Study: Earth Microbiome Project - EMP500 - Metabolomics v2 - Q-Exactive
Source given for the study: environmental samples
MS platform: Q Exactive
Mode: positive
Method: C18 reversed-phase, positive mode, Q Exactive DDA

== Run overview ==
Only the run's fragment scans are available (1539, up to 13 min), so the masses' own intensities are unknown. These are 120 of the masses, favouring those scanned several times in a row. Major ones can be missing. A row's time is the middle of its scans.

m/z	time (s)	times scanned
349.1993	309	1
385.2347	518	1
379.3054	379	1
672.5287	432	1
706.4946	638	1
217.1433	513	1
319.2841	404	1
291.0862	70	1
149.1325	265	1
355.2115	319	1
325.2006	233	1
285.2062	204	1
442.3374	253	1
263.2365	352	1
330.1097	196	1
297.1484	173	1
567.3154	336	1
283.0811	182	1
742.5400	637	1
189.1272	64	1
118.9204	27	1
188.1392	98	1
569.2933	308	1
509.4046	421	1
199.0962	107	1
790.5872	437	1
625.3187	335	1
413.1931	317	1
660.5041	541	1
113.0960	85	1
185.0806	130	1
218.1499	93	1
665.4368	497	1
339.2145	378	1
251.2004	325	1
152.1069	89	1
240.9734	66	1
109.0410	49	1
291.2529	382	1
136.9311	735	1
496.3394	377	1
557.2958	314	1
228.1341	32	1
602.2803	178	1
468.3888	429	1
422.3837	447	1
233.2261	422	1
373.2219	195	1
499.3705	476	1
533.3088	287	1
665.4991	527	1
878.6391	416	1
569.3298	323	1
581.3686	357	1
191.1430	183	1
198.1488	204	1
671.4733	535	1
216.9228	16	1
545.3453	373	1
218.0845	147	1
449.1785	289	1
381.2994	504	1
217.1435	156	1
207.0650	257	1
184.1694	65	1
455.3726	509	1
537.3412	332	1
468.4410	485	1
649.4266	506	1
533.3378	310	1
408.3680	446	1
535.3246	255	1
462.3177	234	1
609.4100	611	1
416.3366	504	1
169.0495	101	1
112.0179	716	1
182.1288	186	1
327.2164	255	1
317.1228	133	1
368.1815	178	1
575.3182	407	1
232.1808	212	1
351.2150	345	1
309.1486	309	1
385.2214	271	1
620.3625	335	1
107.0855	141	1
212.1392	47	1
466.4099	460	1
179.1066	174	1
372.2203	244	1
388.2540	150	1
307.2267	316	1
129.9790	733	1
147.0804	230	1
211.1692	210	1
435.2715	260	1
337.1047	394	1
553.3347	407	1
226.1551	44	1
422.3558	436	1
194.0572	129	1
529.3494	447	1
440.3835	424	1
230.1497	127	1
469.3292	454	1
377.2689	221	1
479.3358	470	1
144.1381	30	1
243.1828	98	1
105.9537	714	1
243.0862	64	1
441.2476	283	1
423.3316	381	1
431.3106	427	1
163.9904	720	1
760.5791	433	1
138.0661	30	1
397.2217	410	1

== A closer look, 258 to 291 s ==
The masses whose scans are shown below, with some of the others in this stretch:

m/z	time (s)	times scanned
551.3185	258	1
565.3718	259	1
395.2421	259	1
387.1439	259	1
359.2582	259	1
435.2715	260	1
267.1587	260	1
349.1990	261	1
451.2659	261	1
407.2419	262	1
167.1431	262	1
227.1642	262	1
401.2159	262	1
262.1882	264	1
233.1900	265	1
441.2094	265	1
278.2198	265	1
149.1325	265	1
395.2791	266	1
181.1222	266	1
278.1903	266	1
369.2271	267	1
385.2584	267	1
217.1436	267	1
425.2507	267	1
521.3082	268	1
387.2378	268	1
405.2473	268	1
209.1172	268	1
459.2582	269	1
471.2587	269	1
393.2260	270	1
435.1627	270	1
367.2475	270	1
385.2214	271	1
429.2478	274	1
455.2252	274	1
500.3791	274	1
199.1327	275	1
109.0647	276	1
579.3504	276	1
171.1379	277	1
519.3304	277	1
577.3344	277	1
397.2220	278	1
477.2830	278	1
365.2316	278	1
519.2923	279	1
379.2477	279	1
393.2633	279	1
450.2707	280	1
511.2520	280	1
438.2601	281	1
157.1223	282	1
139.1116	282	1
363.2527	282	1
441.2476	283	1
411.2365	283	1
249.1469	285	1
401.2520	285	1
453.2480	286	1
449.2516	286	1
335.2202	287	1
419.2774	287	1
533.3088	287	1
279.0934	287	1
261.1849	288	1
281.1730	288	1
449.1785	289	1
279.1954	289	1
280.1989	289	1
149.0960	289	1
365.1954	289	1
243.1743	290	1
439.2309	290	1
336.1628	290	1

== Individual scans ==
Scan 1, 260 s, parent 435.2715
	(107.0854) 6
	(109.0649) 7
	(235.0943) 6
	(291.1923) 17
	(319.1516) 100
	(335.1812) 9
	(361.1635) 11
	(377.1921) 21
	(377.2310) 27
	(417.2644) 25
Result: Fragments with one fitting formula: 109.0649 C7H9O+, 107.0854 C8H11+. Candidate ion formulas, none certain: C23H40NaO6+, score 0.23.

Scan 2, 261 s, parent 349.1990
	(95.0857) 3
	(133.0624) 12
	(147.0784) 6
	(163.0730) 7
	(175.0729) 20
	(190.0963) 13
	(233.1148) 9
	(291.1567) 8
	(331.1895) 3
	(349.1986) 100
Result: Losses from the precursor: H2O to 331.1895. Ion formula probably C18H30NaO5+.

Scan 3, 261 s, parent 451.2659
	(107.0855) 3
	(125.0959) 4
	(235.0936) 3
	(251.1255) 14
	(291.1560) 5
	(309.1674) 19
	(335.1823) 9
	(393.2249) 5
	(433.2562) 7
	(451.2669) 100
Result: Losses from the precursor: H2O to 433.2562. Ion C23H40NaO7+, likely [M+Na]+ of C23H40O7; structure open. This scan alone may not settle the call.

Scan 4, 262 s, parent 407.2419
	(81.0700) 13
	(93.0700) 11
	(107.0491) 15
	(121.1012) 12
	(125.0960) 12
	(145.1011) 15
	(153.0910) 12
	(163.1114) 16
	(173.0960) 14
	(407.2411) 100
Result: Ion formula probably C23H35O6+.

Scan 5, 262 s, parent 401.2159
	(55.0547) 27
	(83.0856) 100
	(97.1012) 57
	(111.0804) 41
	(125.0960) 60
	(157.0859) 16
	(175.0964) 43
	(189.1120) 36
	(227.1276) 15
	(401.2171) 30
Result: Ion formula probably C20H33O8+.

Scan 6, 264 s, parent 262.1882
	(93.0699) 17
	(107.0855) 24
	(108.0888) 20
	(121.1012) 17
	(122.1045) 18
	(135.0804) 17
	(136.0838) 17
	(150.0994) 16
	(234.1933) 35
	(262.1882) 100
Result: Losses from the precursor: CO to 234.1933. Ion formula probably C17H25O2+. What was isolated is the M+1 isotope of that ion.

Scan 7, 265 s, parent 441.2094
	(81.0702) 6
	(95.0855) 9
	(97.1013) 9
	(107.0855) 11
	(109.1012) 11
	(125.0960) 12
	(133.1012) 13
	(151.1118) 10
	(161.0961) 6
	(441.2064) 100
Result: Fragments with one fitting formula: 151.1118 C10H15O+, 133.1012 C10H13+, 125.0960 C8H13O+, 109.1012 C8H13+, 107.0855 C8H11+. Candidate ion formulas, none certain: C26H33O4S+, score 0.39; C20H34NaO9+, score 0.24.

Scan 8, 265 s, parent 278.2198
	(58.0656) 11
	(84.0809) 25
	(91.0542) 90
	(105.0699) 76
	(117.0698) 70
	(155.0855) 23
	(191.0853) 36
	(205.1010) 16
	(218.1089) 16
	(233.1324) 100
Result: Fragments with one fitting formula: 84.0809 C5H10N+, 58.0656 C3H8N+.

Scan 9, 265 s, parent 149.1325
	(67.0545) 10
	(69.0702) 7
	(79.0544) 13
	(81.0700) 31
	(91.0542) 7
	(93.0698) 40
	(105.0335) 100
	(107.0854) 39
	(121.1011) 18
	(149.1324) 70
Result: Losses from the precursor: C2H4 to 121.1011, C3H6 to 107.0854, C4H8 to 93.0698, C5H8 to 81.0700. The ion is C11H17+.

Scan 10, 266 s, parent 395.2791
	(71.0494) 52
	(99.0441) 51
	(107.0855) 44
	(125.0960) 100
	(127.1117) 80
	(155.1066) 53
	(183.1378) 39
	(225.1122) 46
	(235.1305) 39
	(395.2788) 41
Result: Ion C23H39O5+, likely [M+H]+ of C23H38O5; structure open.

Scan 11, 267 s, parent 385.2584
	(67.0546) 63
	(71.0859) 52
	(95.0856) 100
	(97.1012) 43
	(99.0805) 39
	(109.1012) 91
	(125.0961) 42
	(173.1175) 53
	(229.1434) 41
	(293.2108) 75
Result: A weak lead: MG 18:3;O2, C21H36O6, [M+H]+.

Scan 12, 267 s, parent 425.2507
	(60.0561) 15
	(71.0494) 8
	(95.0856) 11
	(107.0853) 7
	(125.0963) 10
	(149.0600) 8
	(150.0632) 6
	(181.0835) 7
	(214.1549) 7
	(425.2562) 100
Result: Fragments with one fitting formula: 125.0963 C8H13O+, 107.0853 C8H11+, 95.0856 C7H11+, 71.0494 C4H7O+.

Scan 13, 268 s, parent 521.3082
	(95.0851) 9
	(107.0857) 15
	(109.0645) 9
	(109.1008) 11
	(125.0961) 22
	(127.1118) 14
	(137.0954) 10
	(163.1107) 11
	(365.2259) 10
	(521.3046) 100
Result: Fragments with one fitting formula: 127.1118 C8H15O+, 125.0961 C8H13O+, 109.1008 C8H13+, 109.0645 C7H9O+, 107.0857 C8H11+.

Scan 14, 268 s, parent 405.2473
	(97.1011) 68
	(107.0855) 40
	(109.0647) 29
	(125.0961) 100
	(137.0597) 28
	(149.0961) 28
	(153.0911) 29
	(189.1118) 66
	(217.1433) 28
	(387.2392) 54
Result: Ion formula probably C20H37O8+.

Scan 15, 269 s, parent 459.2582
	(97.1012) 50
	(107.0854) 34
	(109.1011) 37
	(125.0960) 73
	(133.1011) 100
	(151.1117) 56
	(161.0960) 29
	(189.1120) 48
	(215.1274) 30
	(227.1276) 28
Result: Ion formula probably C23H39O9+.

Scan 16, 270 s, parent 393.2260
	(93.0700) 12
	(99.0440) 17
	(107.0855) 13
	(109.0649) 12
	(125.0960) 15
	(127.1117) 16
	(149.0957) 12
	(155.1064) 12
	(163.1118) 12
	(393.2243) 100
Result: Ion C20H34NaO6+, likely [M+Na]+ of C20H34O6; structure open.

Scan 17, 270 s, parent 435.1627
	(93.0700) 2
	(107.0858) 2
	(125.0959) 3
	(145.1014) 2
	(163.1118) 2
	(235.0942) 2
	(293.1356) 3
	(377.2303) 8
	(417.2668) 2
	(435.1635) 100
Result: Ion formula probably C20H28NaO9+.

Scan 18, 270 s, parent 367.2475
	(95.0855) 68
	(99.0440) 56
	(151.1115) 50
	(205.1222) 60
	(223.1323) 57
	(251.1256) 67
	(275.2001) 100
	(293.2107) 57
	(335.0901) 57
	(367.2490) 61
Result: Ion C21H35O5+, likely [M+H]+ of C21H34O5; structure open. This scan alone may not settle the call.

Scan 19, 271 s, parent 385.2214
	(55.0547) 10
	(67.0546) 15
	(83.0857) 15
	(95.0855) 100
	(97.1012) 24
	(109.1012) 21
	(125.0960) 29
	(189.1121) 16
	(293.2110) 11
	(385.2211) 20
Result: Ion C20H33O7+, likely [M+H]+ of C20H32O7; structure open. This scan alone may not settle the call.

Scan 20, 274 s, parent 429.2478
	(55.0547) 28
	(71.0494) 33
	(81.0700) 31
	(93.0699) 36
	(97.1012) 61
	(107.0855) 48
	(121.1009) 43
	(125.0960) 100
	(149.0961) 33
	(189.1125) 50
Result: Ion C22H37O8+, likely [M+H]+ of C22H36O8; structure open.

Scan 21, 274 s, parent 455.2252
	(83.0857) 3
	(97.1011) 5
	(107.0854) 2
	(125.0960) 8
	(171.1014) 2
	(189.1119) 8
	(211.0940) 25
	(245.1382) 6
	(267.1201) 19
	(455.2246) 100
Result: Ion formula probably C21H36NaO9+.

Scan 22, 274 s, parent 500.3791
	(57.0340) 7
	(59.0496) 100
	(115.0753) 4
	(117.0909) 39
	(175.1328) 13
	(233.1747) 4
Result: [M+NH4]+ of C24H50O9, probably PPG (8), CC(O)COC(C)COC(C)COC(C)COC(C)COC(C)COC(C)COC(C)CO. Likely class: Organooxygen compounds.
Candidates for C24H50O9 [M+NH4]+, with the chance of each: PPG (8), CC(O)COC(C)COC(C)COC(C)COC(C)COC(C)COC(C)COC(C)CO, p=0.72 | CC(O)COC(C)COC(C)COC(C)COCC(C)OCC(C)OCC(C)OCC(C)O, p=0.06 | other, p=0.22

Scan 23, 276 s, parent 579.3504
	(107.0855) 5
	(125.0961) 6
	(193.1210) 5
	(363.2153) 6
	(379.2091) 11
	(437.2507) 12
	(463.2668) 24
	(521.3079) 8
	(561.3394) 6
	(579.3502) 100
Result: Losses from the precursor: H2O to 561.3394. Fragments with one fitting formula: 125.0961 C8H13O+, 107.0855 C8H11+.

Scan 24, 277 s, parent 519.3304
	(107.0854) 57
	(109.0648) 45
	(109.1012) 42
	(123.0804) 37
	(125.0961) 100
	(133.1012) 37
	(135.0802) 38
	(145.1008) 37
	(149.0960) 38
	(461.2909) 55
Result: Fragments with one fitting formula: 149.0960 C10H13O+, 125.0961 C8H13O+, 109.1012 C8H13+, 109.0648 C7H9O+, 107.0854 C8H11+. Candidate ion formulas, none certain: C30H47O7+, score 0.32. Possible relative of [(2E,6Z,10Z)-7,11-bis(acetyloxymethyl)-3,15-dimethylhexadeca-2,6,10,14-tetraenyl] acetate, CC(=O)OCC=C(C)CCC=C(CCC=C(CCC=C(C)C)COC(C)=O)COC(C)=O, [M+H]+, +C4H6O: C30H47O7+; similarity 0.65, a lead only.

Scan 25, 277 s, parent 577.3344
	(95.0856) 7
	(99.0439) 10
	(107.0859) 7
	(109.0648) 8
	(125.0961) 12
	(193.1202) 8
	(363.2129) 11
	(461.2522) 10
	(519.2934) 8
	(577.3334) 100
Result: Ion formula probably C30H50NaO9+. This scan alone may not settle the call.

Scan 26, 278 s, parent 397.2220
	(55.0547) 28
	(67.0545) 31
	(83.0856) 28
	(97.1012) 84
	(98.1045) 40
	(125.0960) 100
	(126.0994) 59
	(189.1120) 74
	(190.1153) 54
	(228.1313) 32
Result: Ion formula probably C21H33O7+.

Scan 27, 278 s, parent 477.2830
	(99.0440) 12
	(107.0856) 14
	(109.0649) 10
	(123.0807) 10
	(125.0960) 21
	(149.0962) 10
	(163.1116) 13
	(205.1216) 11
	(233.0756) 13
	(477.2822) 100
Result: Fragments with one fitting formula: 163.1116 C11H15O+, 125.0960 C8H13O+, 109.0649 C7H9O+, 107.0856 C8H11+, 99.0440 C5H7O2+.

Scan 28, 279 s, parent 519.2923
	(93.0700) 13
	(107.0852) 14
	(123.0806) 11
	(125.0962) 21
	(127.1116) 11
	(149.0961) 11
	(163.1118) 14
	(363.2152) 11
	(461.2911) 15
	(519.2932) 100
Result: Ion C27H44NaO8+, likely [M+Na]+ of C27H44O8; structure open.
Candidates for C27H44O8 [M+Na]+, with the chance of each: muristerone a, CC(C)CCC(O)C(C)(O)C1CCC2(O)C3=CC(=O)C4(O)CC(O)C(O)CC4(C)C3C(O)CC12C, p=0.07 | CC(C)(O)CCC(O)C(C)(O)C1CCC2(O)C3=CC(=O)C4(O)CC(O)C(O)CC4(C)C3CCC12C, p=0.06 | Turkesterone, CC(C)(O)CCC(O)C(C)(O)C1CCC2(O)C3=CC(=O)C4CC(O)C(O)CC4(C)C3C(O)CC12C, p=0.06 | other, p=0.81

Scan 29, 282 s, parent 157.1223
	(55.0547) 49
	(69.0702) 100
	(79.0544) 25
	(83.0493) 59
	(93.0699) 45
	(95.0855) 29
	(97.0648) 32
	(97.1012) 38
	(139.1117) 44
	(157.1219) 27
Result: Ion C9H17O2+, likely [M+H]+ of C9H16O2; structure open.
Candidates for C9H16O2 [M+H]+, with the chance of each: Hept-trans-2-en-1-yl acetate, CCCCC=CCOC(C)=O, p=0.07 | hex-2-en-1-yl propanoate, CCCC=CCOC(=O)CC, p=0.06 | Delta-nonalactone, CCCCC1CCCC(=O)O1, p=0.04 | Allyl hexanoate, C=CCOC(=O)CCCCC, p=0.03 | other, p=0.80

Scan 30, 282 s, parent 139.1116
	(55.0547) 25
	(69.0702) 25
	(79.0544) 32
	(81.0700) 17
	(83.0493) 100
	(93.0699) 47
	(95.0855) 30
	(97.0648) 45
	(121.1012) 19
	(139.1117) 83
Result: Comes out with scan 29, and together they fit one molecule, C9H16O2, as [M+H]+ there and [M+H-H2O]+ here. That would make the ion C9H15O+.

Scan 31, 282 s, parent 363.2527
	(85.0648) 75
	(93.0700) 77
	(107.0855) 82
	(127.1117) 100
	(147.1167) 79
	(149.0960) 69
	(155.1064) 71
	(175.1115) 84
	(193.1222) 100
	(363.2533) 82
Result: The ion is C22H35O4+.

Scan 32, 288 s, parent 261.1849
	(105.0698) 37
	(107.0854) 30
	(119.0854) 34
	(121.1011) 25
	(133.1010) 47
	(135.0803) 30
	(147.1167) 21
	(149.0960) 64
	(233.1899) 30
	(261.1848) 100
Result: The ion is C17H25O2+.

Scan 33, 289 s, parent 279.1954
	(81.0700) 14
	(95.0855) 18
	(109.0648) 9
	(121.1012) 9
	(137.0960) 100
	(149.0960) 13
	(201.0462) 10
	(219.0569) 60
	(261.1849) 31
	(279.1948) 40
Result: The ion is C17H27O3+.

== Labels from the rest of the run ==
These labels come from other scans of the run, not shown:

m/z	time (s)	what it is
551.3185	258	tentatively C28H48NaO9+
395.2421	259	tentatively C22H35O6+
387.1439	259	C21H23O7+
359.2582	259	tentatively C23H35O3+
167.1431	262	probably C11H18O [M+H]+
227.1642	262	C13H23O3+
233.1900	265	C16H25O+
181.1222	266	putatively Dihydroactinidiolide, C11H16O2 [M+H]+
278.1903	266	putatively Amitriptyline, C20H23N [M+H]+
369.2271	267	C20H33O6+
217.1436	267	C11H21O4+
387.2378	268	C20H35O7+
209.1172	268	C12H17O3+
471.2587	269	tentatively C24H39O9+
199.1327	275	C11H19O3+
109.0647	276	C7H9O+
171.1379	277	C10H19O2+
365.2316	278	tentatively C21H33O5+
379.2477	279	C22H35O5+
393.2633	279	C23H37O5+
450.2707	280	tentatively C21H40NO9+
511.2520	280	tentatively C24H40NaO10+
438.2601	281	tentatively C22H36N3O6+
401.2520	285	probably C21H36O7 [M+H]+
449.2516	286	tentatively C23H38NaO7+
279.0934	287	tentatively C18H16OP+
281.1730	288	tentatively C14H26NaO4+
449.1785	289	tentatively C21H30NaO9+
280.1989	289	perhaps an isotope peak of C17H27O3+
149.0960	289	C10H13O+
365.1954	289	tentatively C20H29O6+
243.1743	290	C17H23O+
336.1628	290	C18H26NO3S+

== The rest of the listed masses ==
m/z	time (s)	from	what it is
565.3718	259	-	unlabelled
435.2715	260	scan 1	unlabelled
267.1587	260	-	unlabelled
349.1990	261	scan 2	tentatively C18H30NaO5+
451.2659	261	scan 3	probably C23H40O7 [M+Na]+
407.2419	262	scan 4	tentatively C23H35O6+
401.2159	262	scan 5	tentatively C20H33O8+
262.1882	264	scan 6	perhaps an isotope peak of C17H25O2+
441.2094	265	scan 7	unlabelled
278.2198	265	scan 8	unlabelled
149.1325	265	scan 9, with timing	probably [M+H-H2O]+ of the molecule that gives 167.1431 (C11H18O)
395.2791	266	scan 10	probably C23H38O5 [M+H]+
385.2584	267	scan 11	tentatively MG 18:3;O2, C21H36O6 [M+H]+
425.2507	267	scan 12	unlabelled
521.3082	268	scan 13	unlabelled
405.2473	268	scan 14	tentatively C20H37O8+
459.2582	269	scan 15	tentatively C23H39O9+
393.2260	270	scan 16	probably C20H34O6 [M+Na]+
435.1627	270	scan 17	tentatively C20H28NaO9+
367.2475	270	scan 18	probably C21H34O5 [M+H]+
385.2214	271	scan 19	probably C20H32O7 [M+H]+
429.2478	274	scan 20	probably C22H36O8 [M+H]+
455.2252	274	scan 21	tentatively C21H36NaO9+
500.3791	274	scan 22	likely PPG (8), C24H50O9 [M+NH4]+, usually a lab contaminant
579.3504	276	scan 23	unlabelled
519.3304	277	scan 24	unlabelled
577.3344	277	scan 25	tentatively C30H50NaO9+
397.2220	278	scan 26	tentatively C21H33O7+
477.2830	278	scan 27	unlabelled
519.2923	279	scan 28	probably C27H44O8 [M+Na]+
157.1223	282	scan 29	probably C9H16O2 [M+H]+
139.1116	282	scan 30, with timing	probably [M+H-H2O]+ of the molecule that gives 157.1223 (C9H16O2)
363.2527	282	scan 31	C22H35O4+
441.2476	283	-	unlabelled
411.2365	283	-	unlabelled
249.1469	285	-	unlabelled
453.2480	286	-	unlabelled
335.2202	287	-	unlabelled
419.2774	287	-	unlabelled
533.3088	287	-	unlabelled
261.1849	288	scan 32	C17H25O2+
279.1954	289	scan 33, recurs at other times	C17H27O3+ (perhaps background, or a peak's tail)
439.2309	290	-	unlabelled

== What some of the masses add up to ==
- At 262 s, 2 masses probably come from one molecule, C11H18O: 167.1431 [M+H]+ and 149.1325 [M+H-H2O]+.
- At 282 s, 2 masses probably come from one molecule, C9H16O2: 157.1223 [M+H]+ and 139.1116 [M+H-H2O]+.